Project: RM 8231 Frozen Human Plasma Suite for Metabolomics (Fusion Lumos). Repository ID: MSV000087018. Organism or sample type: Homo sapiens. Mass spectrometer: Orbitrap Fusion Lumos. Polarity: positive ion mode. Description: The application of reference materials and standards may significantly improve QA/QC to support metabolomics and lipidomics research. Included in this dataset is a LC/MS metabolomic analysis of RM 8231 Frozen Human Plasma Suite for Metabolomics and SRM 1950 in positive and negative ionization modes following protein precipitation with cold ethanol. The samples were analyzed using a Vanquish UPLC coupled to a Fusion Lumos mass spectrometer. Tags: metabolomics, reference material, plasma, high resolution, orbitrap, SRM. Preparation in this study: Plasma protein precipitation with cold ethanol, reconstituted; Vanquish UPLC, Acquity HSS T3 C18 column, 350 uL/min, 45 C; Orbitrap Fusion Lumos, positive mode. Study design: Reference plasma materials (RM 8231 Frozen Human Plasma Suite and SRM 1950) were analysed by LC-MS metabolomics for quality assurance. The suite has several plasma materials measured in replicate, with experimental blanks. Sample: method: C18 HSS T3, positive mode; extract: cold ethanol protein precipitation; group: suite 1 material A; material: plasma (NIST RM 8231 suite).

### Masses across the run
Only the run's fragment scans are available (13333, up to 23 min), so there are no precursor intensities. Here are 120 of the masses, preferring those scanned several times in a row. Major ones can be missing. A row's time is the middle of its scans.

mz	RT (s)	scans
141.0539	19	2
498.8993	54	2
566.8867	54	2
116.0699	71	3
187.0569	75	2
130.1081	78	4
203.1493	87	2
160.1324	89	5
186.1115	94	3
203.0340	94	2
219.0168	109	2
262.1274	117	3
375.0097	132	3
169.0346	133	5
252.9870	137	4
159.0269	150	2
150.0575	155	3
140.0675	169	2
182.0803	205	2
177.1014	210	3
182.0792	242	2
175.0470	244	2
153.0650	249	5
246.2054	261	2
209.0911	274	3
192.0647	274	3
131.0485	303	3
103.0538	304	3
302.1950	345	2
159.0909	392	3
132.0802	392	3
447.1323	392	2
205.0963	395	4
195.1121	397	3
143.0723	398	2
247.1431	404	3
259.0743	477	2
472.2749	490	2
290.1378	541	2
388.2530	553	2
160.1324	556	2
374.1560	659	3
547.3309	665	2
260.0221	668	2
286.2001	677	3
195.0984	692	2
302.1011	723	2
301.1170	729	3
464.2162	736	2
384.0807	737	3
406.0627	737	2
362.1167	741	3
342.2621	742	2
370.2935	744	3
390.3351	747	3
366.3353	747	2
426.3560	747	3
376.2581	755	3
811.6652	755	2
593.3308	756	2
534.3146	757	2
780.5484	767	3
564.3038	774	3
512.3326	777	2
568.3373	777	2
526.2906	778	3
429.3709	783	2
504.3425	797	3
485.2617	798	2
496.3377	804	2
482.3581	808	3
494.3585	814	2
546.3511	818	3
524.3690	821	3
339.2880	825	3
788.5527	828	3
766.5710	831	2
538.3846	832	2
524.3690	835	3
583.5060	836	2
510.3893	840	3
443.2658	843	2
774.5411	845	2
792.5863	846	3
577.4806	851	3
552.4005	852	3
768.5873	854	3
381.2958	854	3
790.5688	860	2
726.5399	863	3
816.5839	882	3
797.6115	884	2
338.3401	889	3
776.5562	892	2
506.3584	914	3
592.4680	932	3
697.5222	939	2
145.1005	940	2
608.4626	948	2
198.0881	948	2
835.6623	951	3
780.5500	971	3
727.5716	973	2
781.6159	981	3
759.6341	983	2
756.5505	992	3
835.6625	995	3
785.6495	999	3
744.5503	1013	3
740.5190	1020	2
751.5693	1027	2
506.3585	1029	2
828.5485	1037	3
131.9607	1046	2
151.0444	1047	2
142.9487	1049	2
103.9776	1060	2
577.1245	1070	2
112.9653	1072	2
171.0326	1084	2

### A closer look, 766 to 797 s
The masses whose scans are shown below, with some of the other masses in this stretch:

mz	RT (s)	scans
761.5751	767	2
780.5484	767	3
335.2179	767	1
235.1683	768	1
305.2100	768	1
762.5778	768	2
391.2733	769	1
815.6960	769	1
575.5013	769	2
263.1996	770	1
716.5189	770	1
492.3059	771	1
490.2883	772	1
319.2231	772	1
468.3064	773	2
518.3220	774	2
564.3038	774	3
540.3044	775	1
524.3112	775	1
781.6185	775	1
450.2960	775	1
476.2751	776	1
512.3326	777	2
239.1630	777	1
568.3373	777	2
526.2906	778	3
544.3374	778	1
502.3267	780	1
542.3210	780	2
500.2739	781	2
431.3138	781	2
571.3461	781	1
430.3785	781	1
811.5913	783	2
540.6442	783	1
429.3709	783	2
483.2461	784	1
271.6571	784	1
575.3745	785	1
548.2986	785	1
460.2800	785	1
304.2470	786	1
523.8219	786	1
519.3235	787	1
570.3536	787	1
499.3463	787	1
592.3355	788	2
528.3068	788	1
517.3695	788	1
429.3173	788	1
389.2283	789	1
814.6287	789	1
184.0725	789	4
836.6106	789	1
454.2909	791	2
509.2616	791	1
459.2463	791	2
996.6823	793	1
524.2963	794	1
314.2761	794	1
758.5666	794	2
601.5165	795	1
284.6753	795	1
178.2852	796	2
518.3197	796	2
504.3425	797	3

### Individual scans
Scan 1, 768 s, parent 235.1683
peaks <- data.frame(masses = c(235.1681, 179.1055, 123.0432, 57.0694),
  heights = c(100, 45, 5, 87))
[M+H]+ of 3,5-Ditert-butyl-4-hydroxybenzaldehyde (C15H22O2); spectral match. CC(C)(C)c1cc(C=O)cc(C(C)(C)C)c1O The spectrum does not separate it from Petasol (C=C(C)C1CC2(C)C(=CC1=O)CCC(O)C2C). Belongs to Organooxygen compounds.
Annotated peaks: 57.0694 = C4H9+ | 123.0432 = C7H7O2+ | 179.1055 = C11H15O2+ (C4H8 lost) | 235.1681 = C15H23O2+ precursor

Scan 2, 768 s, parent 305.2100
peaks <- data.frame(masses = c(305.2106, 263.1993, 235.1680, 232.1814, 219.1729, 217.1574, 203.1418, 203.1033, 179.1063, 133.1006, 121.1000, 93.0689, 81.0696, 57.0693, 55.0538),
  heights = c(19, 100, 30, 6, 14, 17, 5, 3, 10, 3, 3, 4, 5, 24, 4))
Composition C19H29O3+; not identified further. Estimated probability 1.00.
Annotated peaks: 57.0693 = C4H9+ | 81.0696 = C6H9+ | 179.1063 = C11H15O2+ | 203.1418 = C14H19O+ | 217.1574 = C15H21O+ (C4H8O2 lost) | 219.1729 = C15H23O+ (C4H6O2 lost) | 235.1680 = C15H23O2+ (C4H6O lost) | 263.1993 = C17H27O2+ (C2H2O lost) | 305.2106 = C19H29O3+ precursor

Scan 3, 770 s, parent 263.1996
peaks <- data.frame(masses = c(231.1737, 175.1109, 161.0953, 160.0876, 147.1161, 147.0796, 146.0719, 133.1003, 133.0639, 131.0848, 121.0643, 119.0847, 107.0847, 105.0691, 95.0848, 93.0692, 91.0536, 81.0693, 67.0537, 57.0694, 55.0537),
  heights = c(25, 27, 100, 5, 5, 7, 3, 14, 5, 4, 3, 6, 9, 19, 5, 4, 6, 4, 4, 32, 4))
Composition C17H27O2+; not identified further. Estimated probability 1.00.
Annotated peaks: 57.0694 = C4H9+ | 67.0537 = C5H7+ | 91.0536 = C7H7+ | 95.0848 = C7H11+ | 105.0691 = C8H9+ | 107.0847 = C8H11+ | 119.0847 = C9H11+ | 133.0639 = C9H9O+ | 133.1003 = C10H13+ | 147.0796 = C10H11O+ | 147.1161 = C11H15+ | 161.0953 = C11H13O+ | 175.1109 = C12H15O+ (C5H12O lost)

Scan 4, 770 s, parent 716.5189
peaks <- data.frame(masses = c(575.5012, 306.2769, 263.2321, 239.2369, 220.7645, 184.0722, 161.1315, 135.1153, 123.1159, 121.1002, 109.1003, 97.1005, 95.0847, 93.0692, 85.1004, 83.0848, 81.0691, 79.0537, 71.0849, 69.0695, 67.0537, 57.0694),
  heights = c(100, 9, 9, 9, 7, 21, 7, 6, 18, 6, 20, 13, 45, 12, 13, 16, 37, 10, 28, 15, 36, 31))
Composition C39H75NO8P+; not identified further. Estimated probability 1.00. Class: Glycerophospholipids.
Annotated peaks: 57.0694 = C4H9+ | 67.0537 = C5H7+ | 69.0695 = C5H9+ | 71.0849 = C5H11+ | 79.0537 = C6H7+ | 81.0691 = C6H9+ | 83.0848 = C6H11+ | 85.1004 = C6H13+ | 93.0692 = C7H9+ | 95.0847 = C7H11+ | 97.1005 = C7H13+ | 109.1003 = C8H13+ | 121.1002 = C9H13+ | 123.1159 = C9H15+ | 135.1153 = C10H15+ | 161.1315 = C12H17+ | 184.0722 = C5H15NO4P+ | 306.2769 = C20H36NO+

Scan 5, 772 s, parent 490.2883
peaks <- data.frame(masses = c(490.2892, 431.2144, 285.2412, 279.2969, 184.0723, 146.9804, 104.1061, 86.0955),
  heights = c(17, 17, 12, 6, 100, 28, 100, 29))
C24H45NO7P+; most likely C24H44NO7P as [M+H]+. No structure assigned. Estimated probability 0.95. Class: Glycerophospholipids.
Annotated peaks: 86.0955 = C5H12N+ | 104.1061 = C5H14NO+ | 184.0723 = C5H15NO4P+ | 285.2412 = C17H33O3+ | 490.2892 = C24H45NO7P+ precursor

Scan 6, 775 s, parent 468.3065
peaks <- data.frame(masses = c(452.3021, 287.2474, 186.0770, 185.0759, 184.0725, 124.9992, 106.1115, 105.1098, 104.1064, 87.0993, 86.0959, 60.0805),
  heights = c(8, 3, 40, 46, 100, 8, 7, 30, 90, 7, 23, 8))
[M+H]+ of LPC 14:0, C22H46NO7P (rule-based lipid annotation).
Annotated peaks: 60.0805 = C3H10N+ | 86.0959 = C5H12N+ | 104.1064 = C5H14NO+ | 124.9992 = C2H6O4P+ | 184.0725 = C5H15NO4P+

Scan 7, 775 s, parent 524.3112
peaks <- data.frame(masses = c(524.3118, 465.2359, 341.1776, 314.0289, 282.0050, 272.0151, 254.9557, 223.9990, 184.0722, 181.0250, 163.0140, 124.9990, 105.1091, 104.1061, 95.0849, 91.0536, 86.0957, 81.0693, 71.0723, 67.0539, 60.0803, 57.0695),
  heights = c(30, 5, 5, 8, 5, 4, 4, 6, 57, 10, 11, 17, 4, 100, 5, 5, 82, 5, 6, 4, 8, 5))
Ion formula probably C28H47NO6P+. Estimated probability 0.70. Class: Glycerophospholipids.
Annotated peaks: 57.0695 = C4H9+ | 60.0803 = C3H10N+ | 81.0693 = C6H9+ | 86.0957 = C5H12N+ | 91.0536 = C7H7+ | 95.0849 = C7H11+ | 104.1061 = C5H14NO+ | 124.9990 = C2H6O4P+ | 163.0140 = C5H8O4P+ | 181.0250 = C5H10O5P+ | 184.0722 = C5H15NO4P+ | 465.2359 = C25H38O6P+ (C3H9N lost) | 524.3118 = C28H47NO6P+ precursor

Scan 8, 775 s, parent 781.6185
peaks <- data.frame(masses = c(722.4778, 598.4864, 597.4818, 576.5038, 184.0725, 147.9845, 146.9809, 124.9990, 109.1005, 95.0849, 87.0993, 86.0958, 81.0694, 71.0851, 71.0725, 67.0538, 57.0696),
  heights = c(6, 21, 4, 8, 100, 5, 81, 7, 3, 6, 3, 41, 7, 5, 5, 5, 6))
[M+H]+ of SM 40:4;O2, C45H85N2O6P. Estimated probability 0.91.
Annotated peaks: 57.0696 = C4H9+ | 67.0538 = C5H7+ | 71.0851 = C5H11+ | 81.0694 = C6H9+ | 86.0958 = C5H12N+ | 95.0849 = C7H11+ | 124.9990 = C2H6O4P+ | 184.0725 = C5H15NO4P+

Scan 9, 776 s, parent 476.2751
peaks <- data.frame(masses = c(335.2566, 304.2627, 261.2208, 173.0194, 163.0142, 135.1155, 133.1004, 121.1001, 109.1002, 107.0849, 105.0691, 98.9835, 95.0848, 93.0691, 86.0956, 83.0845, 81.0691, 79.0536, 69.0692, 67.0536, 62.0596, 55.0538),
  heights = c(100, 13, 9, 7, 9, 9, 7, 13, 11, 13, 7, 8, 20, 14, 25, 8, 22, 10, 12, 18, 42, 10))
Composition C23H43NO7P+; not identified further. Estimated probability 1.00. Class: Glycerophospholipids.
Annotated peaks: 55.0538 = C4H7+ | 62.0596 = C2H8NO+ | 67.0536 = C5H7+ | 69.0692 = C5H9+ | 79.0536 = C6H7+ | 81.0691 = C6H9+ | 83.0845 = C6H11+ | 86.0956 = C5H12N+ | 93.0691 = C7H9+ | 95.0848 = C7H11+ | 98.9835 = H4O4P+ | 105.0691 = C8H9+ | 107.0849 = C8H11+ | 109.1002 = C8H13+ | 121.1001 = C9H13+ | 133.1004 = C10H13+ | 135.1155 = C10H15+ | 163.0142 = C5H8O4P+ | 173.0194 = C3H10O6P+ | 335.2566 = C21H35O3+

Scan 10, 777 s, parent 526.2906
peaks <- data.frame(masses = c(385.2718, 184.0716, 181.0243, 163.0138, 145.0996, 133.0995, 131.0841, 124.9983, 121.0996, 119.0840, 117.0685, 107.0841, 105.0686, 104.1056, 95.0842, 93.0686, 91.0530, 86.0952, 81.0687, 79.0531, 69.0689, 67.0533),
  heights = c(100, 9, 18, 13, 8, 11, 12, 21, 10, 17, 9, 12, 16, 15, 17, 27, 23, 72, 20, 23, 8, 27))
Composition C27H45NO7P+; not identified further. Estimated probability 1.00. Class: Glycerophospholipids.
Annotated peaks: 67.0533 = C5H7+ | 69.0689 = C5H9+ | 79.0531 = C6H7+ | 81.0687 = C6H9+ | 86.0952 = C5H12N+ | 91.0530 = C7H7+ | 93.0686 = C7H9+ | 95.0842 = C7H11+ | 104.1056 = C5H14NO+ | 105.0686 = C8H9+ | 107.0841 = C8H11+ | 117.0685 = C9H9+ | 119.0840 = C9H11+ | 121.0996 = C9H13+ | 124.9983 = C2H6O4P+ | 131.0841 = C10H11+ | 133.0995 = C10H13+ | 145.0996 = C11H13+ | 163.0138 = C5H8O4P+ | 181.0243 = C5H10O5P+ | 184.0716 = C5H15NO4P+ | 385.2718 = C25H37O3+

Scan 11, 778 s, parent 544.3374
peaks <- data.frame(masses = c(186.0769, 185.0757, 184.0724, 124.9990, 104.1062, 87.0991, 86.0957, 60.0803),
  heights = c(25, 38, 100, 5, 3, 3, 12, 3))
LPC 20:4, C28H50NO7P, [M+H]+; lysophosphatidylcholine by its class-specific fragments.
Annotated peaks: 86.0957 = C5H12N+ | 124.9990 = C2H6O4P+ | 184.0724 = C5H15NO4P+

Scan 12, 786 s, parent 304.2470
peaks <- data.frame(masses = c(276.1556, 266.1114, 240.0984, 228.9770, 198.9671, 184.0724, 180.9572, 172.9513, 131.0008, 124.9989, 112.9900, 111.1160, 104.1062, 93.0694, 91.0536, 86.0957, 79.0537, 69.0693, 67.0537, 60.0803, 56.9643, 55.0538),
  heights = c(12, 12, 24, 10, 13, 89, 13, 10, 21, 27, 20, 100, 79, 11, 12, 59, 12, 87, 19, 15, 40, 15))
Fragments with one fitting formula: 111.1160 C8H15+, 104.1062 C5H14NO+, 93.0694 C7H9+, 91.0536 C7H7+, 86.0957 C5H12N+, 79.0537 C6H7+, 69.0693 C5H9+, 67.0537 C5H7+, 60.0803 C3H10N+, 55.0538 C4H7+. Often a marker: 104.1062 (choline); isomers are possible. No confident formula. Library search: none.

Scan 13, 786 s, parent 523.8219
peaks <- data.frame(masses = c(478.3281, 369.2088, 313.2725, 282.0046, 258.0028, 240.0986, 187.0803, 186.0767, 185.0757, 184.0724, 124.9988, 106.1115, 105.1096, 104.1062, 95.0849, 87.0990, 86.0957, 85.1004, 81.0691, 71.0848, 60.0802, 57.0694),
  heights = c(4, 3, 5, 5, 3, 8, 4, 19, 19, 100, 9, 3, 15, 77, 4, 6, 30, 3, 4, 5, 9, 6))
Fragments with one fitting formula: 104.1062 C5H14NO+, 86.0957 C5H12N+, 60.0802 C3H10N+, 57.0694 C4H9+. Often a marker: 104.1062 (choline); isomers are possible. No confident formula. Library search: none.

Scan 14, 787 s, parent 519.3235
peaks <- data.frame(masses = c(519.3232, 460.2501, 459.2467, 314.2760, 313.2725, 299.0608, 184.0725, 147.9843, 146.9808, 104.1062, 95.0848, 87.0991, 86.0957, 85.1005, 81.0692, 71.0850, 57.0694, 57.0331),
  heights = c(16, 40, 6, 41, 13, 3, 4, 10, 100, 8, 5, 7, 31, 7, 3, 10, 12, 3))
Tentatively the lipid LPC 16:0 (C24H50NO7P, [M+Na]+). What was isolated is the M+1 isotope of that ion. Estimated probability 0.63.

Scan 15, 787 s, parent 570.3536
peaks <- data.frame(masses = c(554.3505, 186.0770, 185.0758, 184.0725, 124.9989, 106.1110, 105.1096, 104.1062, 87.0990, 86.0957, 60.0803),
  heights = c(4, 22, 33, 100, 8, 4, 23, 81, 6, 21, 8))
[M+H]+ of LPC 22:5, C30H52NO7P (rule-based lipid annotation).
Annotated peaks: 60.0803 = C3H10N+ | 86.0957 = C5H12N+ | 104.1062 = C5H14NO+ | 124.9989 = C2H6O4P+ | 184.0725 = C5H15NO4P+

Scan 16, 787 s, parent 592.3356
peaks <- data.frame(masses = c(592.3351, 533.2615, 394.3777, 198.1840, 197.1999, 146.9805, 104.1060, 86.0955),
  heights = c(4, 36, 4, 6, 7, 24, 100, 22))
Comes out with scan 15, and the two masses fit one molecule, C30H52NO7P, as [M+H]+ there and [M+Na]+ here. Probably LPC 22:5, C30H52NO7P, as [M+Na]+. Estimated probability 0.87.
Annotated peaks: 86.0955 = C5H12N+ | 104.1060 = C5H14NO+ | 146.9805 = C2H5NaO4P+ | 198.1840 = C12H24NO+ | 533.2615 = C27H43NaO7P+ (C3H9N lost) | 592.3351 = C30H52NNaO7P+ precursor

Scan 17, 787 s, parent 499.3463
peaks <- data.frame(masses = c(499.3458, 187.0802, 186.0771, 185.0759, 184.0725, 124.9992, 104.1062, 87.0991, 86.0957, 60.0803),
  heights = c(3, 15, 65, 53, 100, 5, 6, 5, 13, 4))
Fragments with one fitting formula: 104.1062 C5H14NO+, 86.0957 C5H12N+. No confident formula. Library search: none.

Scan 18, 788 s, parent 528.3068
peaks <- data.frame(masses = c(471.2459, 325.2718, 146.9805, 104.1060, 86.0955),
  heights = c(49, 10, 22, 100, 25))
Tentatively the lipid LPE 22:5 (C27H46NO7P, [M+H]+). A better scan would help confirm this. Estimated probability 0.54.
Annotated peaks: 86.0955 = C5H12N+ | 104.1060 = C5H14NO+ | 325.2718 = C20H37O3+ | 471.2459 = C24H40O7P+ (C3H7N lost)

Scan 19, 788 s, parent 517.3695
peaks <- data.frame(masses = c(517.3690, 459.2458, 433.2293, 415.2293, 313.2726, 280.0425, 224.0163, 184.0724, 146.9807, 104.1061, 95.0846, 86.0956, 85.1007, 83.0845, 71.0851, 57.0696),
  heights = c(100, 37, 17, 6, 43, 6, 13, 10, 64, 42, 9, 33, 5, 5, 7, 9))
Fragments with one fitting formula: 104.1061 C5H14NO+, 95.0846 C7H11+, 86.0956 C5H12N+, 85.1007 C6H13+, 83.0845 C6H11+, 71.0851 C5H11+, 57.0696 C4H9+. Often a marker: 104.1061 (choline); isomers are possible. No confident formula. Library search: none.

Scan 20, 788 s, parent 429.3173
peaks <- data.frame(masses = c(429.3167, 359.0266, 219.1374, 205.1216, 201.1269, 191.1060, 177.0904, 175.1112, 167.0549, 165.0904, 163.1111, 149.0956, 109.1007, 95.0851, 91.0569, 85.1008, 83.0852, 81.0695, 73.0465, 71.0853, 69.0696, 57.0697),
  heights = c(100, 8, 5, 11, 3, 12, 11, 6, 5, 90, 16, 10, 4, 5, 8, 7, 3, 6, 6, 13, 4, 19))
Likely siloxane background ion. A better scan would help confirm this. Estimated probability 0.93.

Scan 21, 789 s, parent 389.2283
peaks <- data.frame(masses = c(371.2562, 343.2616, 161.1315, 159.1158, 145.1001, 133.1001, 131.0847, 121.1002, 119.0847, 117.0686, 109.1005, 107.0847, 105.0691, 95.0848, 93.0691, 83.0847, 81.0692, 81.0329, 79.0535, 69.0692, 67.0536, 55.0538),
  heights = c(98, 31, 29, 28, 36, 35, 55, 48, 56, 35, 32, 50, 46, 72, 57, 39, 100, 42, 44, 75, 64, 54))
C21H34NaO5+; most likely C21H34O5 as [M+Na]+. No structure assigned. Estimated probability 0.92.
Annotated peaks: 55.0538 = C4H7+ | 67.0536 = C5H7+ | 69.0692 = C5H9+ | 79.0535 = C6H7+ | 81.0329 = C5H5O+ | 81.0692 = C6H9+ | 83.0847 = C6H11+ | 93.0691 = C7H9+ | 95.0848 = C7H11+ | 105.0691 = C8H9+ | 107.0847 = C8H11+ | 109.1005 = C8H13+ | 117.0686 = C9H9+ | 119.0847 = C9H11+ | 121.1002 = C9H13+ | 131.0847 = C10H11+ | 133.1001 = C10H13+ | 145.1001 = C11H13+ | 159.1158 = C12H15+ | 161.1315 = C12H17+

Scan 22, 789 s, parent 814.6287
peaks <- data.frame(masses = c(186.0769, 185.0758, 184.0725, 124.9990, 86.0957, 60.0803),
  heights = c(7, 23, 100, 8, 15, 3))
Fragments are those of a phosphatidylcholine. Mass fits PC 38:2, C46H88NO8P, as [M+H]+.
Annotated peaks: 86.0957 = C5H12N+ | 124.9990 = C2H6O4P+ | 184.0725 = C5H15NO4P+

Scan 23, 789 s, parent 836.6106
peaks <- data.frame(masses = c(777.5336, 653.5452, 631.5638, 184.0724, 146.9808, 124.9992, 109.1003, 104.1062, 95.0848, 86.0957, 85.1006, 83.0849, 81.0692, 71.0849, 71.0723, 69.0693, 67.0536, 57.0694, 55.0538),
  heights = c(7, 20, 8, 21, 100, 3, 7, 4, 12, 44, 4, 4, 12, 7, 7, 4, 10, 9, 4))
Appears at about the same time as scan 22, and together they fit one molecule, C46H88NO8P, as [M+H]+ there and [M+Na]+ here. That would make the ion C46H88NNaO8P+.
Annotated peaks: 55.0538 = C4H7+ | 57.0694 = C4H9+ | 67.0536 = C5H7+ | 69.0693 = C5H9+ | 71.0849 = C5H11+ | 81.0692 = C6H9+ | 85.1006 = C6H13+ | 86.0957 = C5H12N+ | 95.0848 = C7H11+ | 104.1062 = C5H14NO+ | 109.1003 = C8H13+ | 146.9808 = C2H5NaO4P+ | 777.5336 = C43H79NaO8P+ (C3H9N lost)

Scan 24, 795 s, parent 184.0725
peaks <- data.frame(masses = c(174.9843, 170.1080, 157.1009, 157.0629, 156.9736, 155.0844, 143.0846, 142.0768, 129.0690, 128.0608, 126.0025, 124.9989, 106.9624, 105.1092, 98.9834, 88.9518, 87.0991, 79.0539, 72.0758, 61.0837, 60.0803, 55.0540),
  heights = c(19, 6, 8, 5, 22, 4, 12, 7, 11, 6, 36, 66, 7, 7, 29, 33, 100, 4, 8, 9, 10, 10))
Composition C5H15NO4P+; not identified further. May be an in-source fragment. Much of the strong signal is not assigned to this ion.

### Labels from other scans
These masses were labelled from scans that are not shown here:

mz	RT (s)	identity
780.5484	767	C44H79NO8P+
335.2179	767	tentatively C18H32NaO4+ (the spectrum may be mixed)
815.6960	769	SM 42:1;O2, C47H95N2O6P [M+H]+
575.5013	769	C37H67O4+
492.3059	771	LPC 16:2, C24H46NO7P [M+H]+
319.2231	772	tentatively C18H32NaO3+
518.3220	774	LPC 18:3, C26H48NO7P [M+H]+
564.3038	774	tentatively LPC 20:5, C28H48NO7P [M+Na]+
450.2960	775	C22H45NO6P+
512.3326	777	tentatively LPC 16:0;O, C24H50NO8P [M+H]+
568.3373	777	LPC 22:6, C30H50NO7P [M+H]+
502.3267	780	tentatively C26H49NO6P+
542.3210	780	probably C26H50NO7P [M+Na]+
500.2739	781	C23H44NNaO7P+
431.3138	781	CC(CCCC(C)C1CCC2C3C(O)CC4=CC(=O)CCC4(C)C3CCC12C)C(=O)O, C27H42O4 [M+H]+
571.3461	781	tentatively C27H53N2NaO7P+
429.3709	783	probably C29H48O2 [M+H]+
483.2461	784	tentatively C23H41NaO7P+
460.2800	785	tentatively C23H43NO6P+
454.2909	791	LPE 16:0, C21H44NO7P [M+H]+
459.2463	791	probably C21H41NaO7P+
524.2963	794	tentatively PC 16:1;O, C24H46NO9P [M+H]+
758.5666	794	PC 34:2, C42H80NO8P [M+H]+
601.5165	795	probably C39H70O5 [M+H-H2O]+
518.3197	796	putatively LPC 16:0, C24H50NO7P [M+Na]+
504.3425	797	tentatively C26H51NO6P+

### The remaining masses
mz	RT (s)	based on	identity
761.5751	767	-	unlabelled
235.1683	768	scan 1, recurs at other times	putatively 3,5-Ditert-butyl-4-hydroxybenzaldehyde or an isomer, C15H22O2 [M+H]+, usually a lab contaminant (perhaps background, or a peak's tail)
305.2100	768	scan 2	C19H29O3+
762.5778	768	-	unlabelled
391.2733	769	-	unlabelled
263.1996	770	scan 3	C17H27O2+
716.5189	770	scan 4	C39H75NO8P+
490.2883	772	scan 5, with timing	probably C24H44NO7P [M+H]+, though it may just be [M+Na]+ of the molecule that gives 468.3064 (LPC 14:0)
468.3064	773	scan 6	LPC 14:0, C22H46NO7P [M+H]+
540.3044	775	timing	probably [M+Na]+ of the molecule that gives 518.3220 (LPC 18:3)
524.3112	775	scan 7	tentatively C28H47NO6P+
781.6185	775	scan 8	SM 40:4;O2, C45H85N2O6P [M+H]+
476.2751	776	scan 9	C23H43NO7P+
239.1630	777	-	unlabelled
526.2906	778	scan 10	C27H45NO7P+
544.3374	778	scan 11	LPC 20:4, C28H50NO7P [M+H]+
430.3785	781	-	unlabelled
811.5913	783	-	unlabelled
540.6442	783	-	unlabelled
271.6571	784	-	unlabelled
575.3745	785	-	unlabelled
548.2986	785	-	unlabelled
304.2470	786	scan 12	unlabelled
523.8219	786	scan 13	unlabelled
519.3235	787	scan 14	perhaps an isotope peak of C24H50NNaO7P+
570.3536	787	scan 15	LPC 22:5, C30H52NO7P [M+H]+
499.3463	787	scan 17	unlabelled
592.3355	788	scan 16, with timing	probably [M+Na]+ of the molecule that gives 570.3536 (LPC 22:5)
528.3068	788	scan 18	tentatively LPE 22:5, C27H46NO7P [M+H]+
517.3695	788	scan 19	unlabelled
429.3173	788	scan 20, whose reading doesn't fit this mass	unlabelled
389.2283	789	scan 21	probably C21H34O5 [M+Na]+
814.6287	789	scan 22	PC 38:2, C46H88NO8P [M+H]+
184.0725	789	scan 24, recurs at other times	probably C5H15NO4P+ (the spectrum may be mixed) (perhaps background, or a peak's tail)
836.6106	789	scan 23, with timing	probably [M+Na]+ of the molecule that gives 814.6287 (PC 38:2)
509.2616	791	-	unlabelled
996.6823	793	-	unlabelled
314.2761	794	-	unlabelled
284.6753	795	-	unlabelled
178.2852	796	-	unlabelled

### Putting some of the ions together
- At 774 s, 2 masses probably come from one molecule, LPC 18:3 (C26H48NO7P): 518.3220 [M+H]+ and 540.3044 [M+Na]+.
- At 787 s, 2 masses probably come from one molecule, LPC 22:5 (C30H52NO7P): 570.3536 [M+H]+ and 592.3355 [M+Na]+.
- At 789 s, 2 masses probably come from one molecule, PC 38:2 (C46H88NO8P): 814.6287 [M+H]+ and 836.6106 [M+Na]+.